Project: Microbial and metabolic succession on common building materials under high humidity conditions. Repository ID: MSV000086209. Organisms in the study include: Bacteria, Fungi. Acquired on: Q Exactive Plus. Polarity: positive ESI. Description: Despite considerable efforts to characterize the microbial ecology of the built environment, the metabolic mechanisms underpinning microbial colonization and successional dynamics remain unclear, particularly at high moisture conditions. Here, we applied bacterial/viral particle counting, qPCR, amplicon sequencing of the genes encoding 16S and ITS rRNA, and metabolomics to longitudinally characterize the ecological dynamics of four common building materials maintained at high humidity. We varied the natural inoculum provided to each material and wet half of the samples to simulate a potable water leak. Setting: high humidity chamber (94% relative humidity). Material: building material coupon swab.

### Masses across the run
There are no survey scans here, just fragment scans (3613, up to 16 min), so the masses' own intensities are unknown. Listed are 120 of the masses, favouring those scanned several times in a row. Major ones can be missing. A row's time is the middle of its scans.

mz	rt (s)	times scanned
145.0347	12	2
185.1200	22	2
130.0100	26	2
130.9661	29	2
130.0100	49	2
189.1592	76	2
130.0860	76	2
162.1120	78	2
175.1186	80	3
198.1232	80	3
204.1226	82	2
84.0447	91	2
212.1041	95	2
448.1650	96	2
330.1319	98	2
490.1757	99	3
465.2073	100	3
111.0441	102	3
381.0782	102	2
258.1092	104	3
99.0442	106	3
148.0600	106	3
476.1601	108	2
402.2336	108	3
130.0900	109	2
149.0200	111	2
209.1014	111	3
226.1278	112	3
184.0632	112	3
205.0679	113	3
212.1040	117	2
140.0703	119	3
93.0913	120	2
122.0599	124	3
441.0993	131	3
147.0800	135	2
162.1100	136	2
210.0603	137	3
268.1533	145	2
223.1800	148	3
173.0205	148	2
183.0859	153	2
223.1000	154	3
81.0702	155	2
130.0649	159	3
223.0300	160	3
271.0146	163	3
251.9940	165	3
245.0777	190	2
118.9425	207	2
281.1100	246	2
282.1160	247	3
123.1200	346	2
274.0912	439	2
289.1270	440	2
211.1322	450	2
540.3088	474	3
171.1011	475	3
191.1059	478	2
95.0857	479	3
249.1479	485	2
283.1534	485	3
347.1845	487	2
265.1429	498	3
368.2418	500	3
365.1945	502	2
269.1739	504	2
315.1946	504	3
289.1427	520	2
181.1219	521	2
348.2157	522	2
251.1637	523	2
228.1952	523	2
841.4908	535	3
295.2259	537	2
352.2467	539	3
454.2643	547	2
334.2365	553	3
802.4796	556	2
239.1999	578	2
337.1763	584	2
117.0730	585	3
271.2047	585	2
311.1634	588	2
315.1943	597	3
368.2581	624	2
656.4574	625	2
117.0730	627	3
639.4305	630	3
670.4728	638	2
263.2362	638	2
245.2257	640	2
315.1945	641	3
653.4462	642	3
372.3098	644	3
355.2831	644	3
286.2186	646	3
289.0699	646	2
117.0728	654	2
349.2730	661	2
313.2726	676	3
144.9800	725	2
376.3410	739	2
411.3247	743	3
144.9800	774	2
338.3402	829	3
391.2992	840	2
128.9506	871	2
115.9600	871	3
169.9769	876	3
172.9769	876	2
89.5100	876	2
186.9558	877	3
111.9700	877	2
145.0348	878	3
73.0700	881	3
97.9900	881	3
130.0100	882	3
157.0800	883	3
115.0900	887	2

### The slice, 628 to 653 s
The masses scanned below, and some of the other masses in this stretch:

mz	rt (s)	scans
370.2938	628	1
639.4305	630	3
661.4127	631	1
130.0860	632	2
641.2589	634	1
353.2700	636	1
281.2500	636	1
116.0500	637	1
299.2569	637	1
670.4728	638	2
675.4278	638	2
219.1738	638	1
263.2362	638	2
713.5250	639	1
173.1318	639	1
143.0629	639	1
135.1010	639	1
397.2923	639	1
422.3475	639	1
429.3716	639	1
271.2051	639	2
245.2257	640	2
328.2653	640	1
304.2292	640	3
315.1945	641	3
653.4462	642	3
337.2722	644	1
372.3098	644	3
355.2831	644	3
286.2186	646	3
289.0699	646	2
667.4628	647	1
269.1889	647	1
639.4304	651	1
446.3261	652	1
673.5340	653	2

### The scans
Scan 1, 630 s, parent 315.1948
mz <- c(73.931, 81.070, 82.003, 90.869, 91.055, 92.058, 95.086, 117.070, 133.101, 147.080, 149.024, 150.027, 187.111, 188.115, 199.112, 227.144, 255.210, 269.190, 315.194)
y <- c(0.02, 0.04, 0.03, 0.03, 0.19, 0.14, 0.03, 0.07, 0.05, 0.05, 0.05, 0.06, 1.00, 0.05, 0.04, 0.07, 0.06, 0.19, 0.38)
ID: Level 3: C20H26O3 | [M+H]+ | 1,4a-dimethyl-9-oxo-7-propan-2-yl-3,4,10,10a-tetrahydro-2H-phenanthrene-1-carboxylic acid or isomer | CC(C)c1ccc2c(c1)C(=O)CC1C(C)(C(=O)O)CCCC21C.
Annotated peaks: 147.080: C10H11O+; 187.111: C13H15O+; 199.112: C14H15O+; 269.190: C19H25O+ loss of CH2O2; 315.194: C20H27O3+ (precursor)

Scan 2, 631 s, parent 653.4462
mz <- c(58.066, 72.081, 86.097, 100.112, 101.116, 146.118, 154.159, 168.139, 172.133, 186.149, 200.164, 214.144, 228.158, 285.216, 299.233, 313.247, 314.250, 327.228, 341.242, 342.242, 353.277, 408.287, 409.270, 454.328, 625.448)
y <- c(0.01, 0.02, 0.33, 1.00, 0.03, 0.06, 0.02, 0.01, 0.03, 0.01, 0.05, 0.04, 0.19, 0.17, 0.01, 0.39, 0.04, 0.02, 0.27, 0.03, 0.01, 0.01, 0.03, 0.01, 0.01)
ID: [M+H]+ of C34H60N4O8; a weak lead is Sporidesmolide II, CCC(C)C1N=C(O)C(C(C)C)OC(=O)C(CC(C)C)N(C)C(=O)C(C(C)C)N=C(O)C(C(C)C)OC(=O)C(CC(C)C)N=C1O or something close to it. (p = 0.61). Class: Peptidomimetics.
Annotated peaks: 86.097: C5H12N+; 100.112: C6H14N+; 146.118: C7H16NO2+; 200.164: C11H22NO2+; 285.216: C15H29N2O3+

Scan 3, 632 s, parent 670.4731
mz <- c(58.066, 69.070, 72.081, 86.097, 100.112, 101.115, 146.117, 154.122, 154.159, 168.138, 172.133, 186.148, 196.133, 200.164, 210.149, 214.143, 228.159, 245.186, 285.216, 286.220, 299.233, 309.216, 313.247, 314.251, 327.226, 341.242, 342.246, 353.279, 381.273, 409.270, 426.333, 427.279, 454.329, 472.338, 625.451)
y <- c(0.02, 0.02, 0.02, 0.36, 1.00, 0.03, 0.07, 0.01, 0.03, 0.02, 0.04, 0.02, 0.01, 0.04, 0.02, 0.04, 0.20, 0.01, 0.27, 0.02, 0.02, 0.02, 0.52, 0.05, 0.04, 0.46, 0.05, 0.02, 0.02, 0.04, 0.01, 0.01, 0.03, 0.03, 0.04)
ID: Comes out with scan 2, and the two masses fit one molecule, C34H60N4O8, as [M+H]+ there and [M+NH4]+ here. So this ion is probably C34H64N5O8+.
Possible structures for C34H60N4O8 [M+NH4]+ (probability): Sporidesmolide II, CCC(C)C1N=C(O)C(C(C)C)OC(=O)C(CC(C)C)N(C)C(=O)C(C(C)C)N=C(O)C(C(C)C)OC(=O)C(CC(C)C)N=C1O (0.26); not listed (0.74)
Annotated peaks: 86.097: C5H12N+; 100.112: C6H14N+; 146.117: C7H16NO2+; 172.133: C9H18NO2+; 228.159: C12H22NO3+; 341.242: C16H31N5O3+•

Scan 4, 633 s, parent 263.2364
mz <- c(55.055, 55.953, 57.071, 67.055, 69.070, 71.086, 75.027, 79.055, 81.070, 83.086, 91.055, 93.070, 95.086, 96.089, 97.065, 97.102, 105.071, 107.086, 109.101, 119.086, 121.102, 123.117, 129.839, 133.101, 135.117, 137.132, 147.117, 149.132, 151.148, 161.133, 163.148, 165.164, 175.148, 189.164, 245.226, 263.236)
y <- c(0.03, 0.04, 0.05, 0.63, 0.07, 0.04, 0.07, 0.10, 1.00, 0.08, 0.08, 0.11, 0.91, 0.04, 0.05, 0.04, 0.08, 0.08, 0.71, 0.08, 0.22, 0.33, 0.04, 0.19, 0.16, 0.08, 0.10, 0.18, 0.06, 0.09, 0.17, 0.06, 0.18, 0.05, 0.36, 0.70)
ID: Composition C18H31O+; not identified further. (p = 1.00). Class: Fatty Acyls.
Annotated peaks: 57.071: C4H9+; 67.055: C5H7+; 69.070: C5H9+; 71.086: C5H11+; 79.055: C6H7+; 81.070: C6H9+; 83.086: C6H11+; 91.055: C7H7+; 93.070: C7H9+; 95.086: C7H11+; 97.065: C6H9O+; 97.102: C7H13+; 105.071: C8H9+; 107.086: C8H11+; 109.101: C8H13+; 119.086: C9H11+; 121.102: C9H13+; 123.117: C9H15+; 133.101: C10H13+; 135.117: C10H15+; 137.132: C10H17+; 147.117: C11H15+; 149.132: C11H17+; 151.148: C11H19+; 161.133: C12H17+; 163.148: C12H19+; 165.164: C12H21+ loss of C6H10O; 175.148: C13H19+ loss of C5H12O; 189.164: C14H21+ loss of C4H10O; 245.226: C18H29+ loss of H2O; 263.236: C18H31O+ (precursor)

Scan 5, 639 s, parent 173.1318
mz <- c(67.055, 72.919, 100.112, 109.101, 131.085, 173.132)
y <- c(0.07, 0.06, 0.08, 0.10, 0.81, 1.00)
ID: Composition C13H17+; not identified further. (p = 0.98).
Annotated peaks: 67.055: C5H7+; 109.101: C8H13+ loss of C5H4; 131.085: C10H11+ loss of C3H6; 173.132: C13H17+ (precursor)

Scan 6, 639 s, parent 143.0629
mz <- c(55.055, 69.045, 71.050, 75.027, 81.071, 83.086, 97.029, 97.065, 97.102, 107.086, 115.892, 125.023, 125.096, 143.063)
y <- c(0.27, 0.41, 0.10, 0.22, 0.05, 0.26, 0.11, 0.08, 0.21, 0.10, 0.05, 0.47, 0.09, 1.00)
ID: Ion C6H11N2S+, likely [M+H]+ of C6H10N2S; structure open. A better scan would help confirm this. (p = 0.81).
Possible structures for C6H10N2S [M+H]+ (probability): 3-imidazol-1-ylpropane-1-thiol, SCCCn1ccnc1 (0.30); not listed (0.70)
Annotated peaks: 55.055: C4H7+ loss of C2H4N2S; 69.045: C3H5N2+ loss of C3H6S; 75.027: C3H7S+ loss of C3H4N2; 81.071: C6H9+ loss of H2N2S; 83.086: C6H11+ loss of N2S; 143.063: C6H11N2S+ (precursor)

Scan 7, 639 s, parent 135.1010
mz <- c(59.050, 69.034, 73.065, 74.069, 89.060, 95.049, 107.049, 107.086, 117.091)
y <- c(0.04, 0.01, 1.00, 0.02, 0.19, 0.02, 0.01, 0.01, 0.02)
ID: Composition C6H15O3+; not identified further. (p = 1.00).
Annotated peaks: 59.050: C3H7O+ loss of C3H8O2; 73.065: C4H9O+ loss of C2H6O2; 89.060: C4H9O2+ loss of C2H6O

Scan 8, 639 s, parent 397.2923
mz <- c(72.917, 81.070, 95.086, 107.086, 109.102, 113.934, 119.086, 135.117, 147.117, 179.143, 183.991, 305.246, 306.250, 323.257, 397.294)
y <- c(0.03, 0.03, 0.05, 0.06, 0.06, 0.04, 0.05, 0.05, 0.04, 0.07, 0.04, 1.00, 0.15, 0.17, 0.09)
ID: Ion C23H41O5+, likely [M+H]+ of C23H40O5; structure open. (p = 0.98).
Possible structures for C23H40O5 [M+H]+ (probability): CCCCCc1oc(CCCCCCCCC(=O)OCC(O)CO)c(C)c1C (in silico) (0.14); CCCCCc1oc(CCCCCCCCC(=O)OC(CO)CO)c(C)c1C (in silico) (0.07); not listed (0.79)
Annotated peaks: 95.086: C7H11+; 107.086: C8H11+; 109.102: C8H13+; 119.086: C9H11+; 135.117: C10H15+; 179.143: C12H19O+; 305.246: C20H33O2+ loss of C3H8O3; 323.257: C20H35O3+ loss of C3H6O2; 397.294: C23H41O5+ (precursor)

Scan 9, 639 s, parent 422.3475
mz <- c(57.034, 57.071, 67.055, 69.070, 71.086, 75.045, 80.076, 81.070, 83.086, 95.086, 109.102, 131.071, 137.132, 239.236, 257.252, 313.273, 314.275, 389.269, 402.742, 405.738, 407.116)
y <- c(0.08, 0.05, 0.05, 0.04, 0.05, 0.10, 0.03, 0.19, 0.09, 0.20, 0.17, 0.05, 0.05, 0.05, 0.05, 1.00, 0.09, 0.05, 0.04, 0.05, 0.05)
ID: [M+NH4]+ of C22H44O6; a weak lead is [3-(2,3-dihydroxypropoxy)-2-hydroxypropyl] hexadecanoate, CCCCCCCCCCCCCCCC(=O)OCC(O)COCC(O)CO or something close to it. (p = 0.52). Class: Glycerolipids.
Possible structures for C22H44O6 [M+NH4]+ (probability): [3-(2,3-dihydroxypropoxy)-2-hydroxypropyl] hexadecanoate, CCCCCCCCCCCCCCCC(=O)OCC(O)COCC(O)CO (0.42); CC(C)CCCCCCCCCCCCC(=O)OCC(O)COCC(O)CO (0.05); CCCCCCCCCCCCCCCC(=O)OC(CO)COCC(O)CO (in silico) (0.05); [2-(2,3-dihydroxypropoxy)-3-hydroxypropyl] hexadecanoate, CCCCCCCCCCCCCCCC(=O)OCC(CO)OCC(O)CO (0.04); not listed (0.44)
Annotated peaks: 57.034: C3H5O+; 57.071: C4H9+; 67.055: C5H7+; 69.070: C5H9+; 71.086: C5H11+; 75.045: C3H7O2+; 81.070: C6H9+; 83.086: C6H11+; 95.086: C7H11+; 109.102: C8H13+; 131.071: C6H11O3+; 137.132: C10H17+; 313.273: C19H37O3+

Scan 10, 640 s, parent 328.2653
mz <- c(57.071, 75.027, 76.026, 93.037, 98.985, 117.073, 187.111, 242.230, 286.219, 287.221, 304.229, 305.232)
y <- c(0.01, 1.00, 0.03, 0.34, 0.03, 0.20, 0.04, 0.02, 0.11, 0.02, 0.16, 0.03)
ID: Neutral losses: C3H6 to 286.219. Ranked ion formulas (unconfirmed): C19H38NOS+ 0.33.

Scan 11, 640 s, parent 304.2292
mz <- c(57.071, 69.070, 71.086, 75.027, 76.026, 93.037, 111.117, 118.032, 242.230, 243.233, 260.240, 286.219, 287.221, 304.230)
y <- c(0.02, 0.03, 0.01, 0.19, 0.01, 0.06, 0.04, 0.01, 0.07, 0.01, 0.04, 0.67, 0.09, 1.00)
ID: Neutral losses: H2O to 286.219. Ranked ion formulas (unconfirmed): C16H34NO2S+ 0.53. The first would be C16H33NO2S as [M+H]+. If C16H34NO2S+: peaks explained: 286.219 C16H32NOS+, 111.117 C8H15+, 93.037 C3H9OS+, 75.027 C3H7S+, 69.070 C5H9+.

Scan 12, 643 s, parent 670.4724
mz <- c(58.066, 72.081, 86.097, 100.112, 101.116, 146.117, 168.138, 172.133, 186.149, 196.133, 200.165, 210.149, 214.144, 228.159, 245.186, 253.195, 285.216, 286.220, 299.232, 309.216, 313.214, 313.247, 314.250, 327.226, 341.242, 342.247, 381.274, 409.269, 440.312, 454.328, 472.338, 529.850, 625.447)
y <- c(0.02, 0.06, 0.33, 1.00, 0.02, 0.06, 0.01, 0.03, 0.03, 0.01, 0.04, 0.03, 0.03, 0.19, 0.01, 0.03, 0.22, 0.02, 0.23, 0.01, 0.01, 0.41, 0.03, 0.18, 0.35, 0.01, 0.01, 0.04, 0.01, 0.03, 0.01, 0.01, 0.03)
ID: This mass peaks at the same time as that of scan 2, and together they fit one molecule, C34H60N4O8, as [M+H]+ there and [M+NH4]+ here. So this ion is probably C34H64N5O8+.
Possible structures for C34H60N4O8 [M+NH4]+ (probability): Sporidesmolide II, CCC(C)C1N=C(O)C(C(C)C)OC(=O)C(CC(C)C)N(C)C(=O)C(C(C)C)N=C(O)C(C(C)C)OC(=O)C(CC(C)C)N=C1O (0.26); not listed (0.74)
Annotated peaks: 72.081: C4H10N+; 86.097: C5H12N+; 100.112: C6H14N+; 146.117: C7H16NO2+; 200.165: C11H22NO2+; 228.159: C12H22NO3+; 327.226: C15H29N5O3+•; 341.242: C16H31N5O3+•

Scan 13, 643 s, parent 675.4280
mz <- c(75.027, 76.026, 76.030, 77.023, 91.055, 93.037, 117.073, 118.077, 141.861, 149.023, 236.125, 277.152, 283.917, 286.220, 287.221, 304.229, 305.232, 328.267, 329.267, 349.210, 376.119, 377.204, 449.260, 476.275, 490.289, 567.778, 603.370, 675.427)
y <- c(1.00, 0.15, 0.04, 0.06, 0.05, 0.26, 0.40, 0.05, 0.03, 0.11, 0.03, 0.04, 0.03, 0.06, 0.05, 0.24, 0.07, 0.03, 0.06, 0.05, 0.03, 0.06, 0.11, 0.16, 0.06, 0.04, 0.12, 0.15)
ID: This mass peaks at the same time as that of scan 2, and the two masses fit one molecule, C34H60N4O8, as [M+H]+ there and [M+Na]+ here. So this ion is probably C34H60N4NaO8+.

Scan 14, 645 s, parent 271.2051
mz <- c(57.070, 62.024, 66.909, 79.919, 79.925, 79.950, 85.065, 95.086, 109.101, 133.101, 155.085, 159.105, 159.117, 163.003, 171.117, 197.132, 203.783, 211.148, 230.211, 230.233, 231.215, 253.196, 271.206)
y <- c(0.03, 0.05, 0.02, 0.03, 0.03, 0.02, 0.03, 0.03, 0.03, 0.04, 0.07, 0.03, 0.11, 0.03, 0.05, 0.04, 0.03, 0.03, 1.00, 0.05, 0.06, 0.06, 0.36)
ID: Composition C19H27O+; not identified further. Much of the strong signal is not assigned to this ion.

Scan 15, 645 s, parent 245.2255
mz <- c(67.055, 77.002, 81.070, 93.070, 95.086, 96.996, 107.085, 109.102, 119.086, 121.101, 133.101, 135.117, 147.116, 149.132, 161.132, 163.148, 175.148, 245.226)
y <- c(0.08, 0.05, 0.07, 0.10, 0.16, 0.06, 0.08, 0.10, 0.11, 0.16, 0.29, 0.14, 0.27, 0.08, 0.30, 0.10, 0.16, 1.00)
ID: Composition C18H29+; not identified further. (p = 1.00).
Annotated peaks: 67.055: C5H7+; 81.070: C6H9+; 93.070: C7H9+; 95.086: C7H11+; 107.085: C8H11+; 109.102: C8H13+; 119.086: C9H11+; 121.101: C9H13+; 133.101: C10H13+; 135.117: C10H15+; 147.116: C11H15+ loss of C7H14; 149.132: C11H17+ loss of C7H12; 161.132: C12H17+ loss of C6H12; 163.148: C12H19+ loss of C6H10; 175.148: C13H19+ loss of C5H10; 245.226: C18H29+ (precursor)

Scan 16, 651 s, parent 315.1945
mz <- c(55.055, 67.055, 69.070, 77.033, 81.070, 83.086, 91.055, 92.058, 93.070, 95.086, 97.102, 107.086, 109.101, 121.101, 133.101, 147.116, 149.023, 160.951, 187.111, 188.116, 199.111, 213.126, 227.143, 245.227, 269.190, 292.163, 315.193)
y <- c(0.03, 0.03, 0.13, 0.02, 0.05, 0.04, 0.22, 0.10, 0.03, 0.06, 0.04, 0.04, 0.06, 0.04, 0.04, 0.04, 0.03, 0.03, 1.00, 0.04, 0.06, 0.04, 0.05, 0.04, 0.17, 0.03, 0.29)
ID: Composition C20H27O3+; not identified further. (p = 1.00). Class: Prenol lipids.
Annotated peaks: 69.070: C5H9+; 81.070: C6H9+; 83.086: C6H11+; 91.055: C7H7+; 95.086: C7H11+; 97.102: C7H13+; 109.101: C8H13+; 121.101: C9H13+; 133.101: C10H13+; 147.116: C11H15+; 187.111: C13H15O+; 199.111: C14H15O+; 227.143: C16H19O+ loss of C4H8O2; 269.190: C19H25O+ loss of CH2O2; 315.193: C20H27O3+ (precursor)

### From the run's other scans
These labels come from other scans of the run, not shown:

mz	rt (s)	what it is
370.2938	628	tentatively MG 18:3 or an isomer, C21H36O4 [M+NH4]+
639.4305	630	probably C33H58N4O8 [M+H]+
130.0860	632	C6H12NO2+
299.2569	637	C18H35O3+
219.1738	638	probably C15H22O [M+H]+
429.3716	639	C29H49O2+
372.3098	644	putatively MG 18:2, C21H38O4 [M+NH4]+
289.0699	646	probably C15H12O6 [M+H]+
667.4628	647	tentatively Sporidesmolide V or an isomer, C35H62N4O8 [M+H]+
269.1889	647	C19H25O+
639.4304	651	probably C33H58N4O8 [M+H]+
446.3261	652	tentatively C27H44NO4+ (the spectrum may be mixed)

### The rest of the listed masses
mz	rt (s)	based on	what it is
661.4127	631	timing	probably [M+Na]+ of the molecule that gives 639.4305 (C33H58N4O8)
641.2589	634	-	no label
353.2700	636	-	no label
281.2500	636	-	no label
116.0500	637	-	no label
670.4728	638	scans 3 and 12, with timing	probably [M+NH4]+ of the molecule that gives 653.4462 (tentatively Sporidesmolide II or an isomer)
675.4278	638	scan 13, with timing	probably [M+Na]+ of the molecule that gives 653.4462 (tentatively Sporidesmolide II or an isomer)
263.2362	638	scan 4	C18H31O+
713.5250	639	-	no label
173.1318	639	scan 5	C13H17+
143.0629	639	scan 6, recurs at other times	probably C6H10N2S [M+H]+ (perhaps background, or a peak's tail)
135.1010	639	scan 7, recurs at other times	C6H15O3+ (perhaps background, or a peak's tail)
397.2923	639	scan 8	probably C23H40O5 [M+H]+
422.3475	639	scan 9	tentatively [3-(2,3-dihydroxypropoxy)-2-hydroxypropyl] hexadecanoate or an isomer, C22H44O6 [M+NH4]+, usually a lab contaminant
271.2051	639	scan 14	probably C19H27O+ (the spectrum may be mixed)
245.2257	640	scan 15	C18H29+
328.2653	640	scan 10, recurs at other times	no label (perhaps background, or a peak's tail)
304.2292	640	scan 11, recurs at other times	no label (perhaps background, or a peak's tail)
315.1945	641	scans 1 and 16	tentatively 1,4a-dimethyl-9-oxo-7-propan-2-yl-3,4,10,10a-tetrahydro-2H-phenanthrene-1-carboxylic acid or an isomer, C20H26O3 [M+H]+
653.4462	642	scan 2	tentatively Sporidesmolide II or an isomer, C34H60N4O8 [M+H]+
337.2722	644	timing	probably [M+H-H2O]+ of the molecule that gives 372.3098 (putatively MG 18:2)
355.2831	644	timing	probably [M+H]+ of the molecule that gives 372.3098 (putatively MG 18:2)
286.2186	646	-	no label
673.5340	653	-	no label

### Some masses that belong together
- At 630 s, 2 masses probably come from one molecule, C33H58N4O8: 639.4305 [M+H]+ and 661.4127 [M+Na]+.
- At 642 s, 3 masses probably come from one molecule, tentatively Sporidesmolide II or an isomer (C34H60N4O8): 653.4462 [M+H]+, 675.4278 [M+Na]+ and 670.4728 [M+NH4]+.
- At 644 s, 3 masses probably come from one molecule, putatively MG 18:2 (C21H38O4): 372.3098 [M+NH4]+, 355.2831 [M+H]+ and 337.2722 [M+H-H2O]+.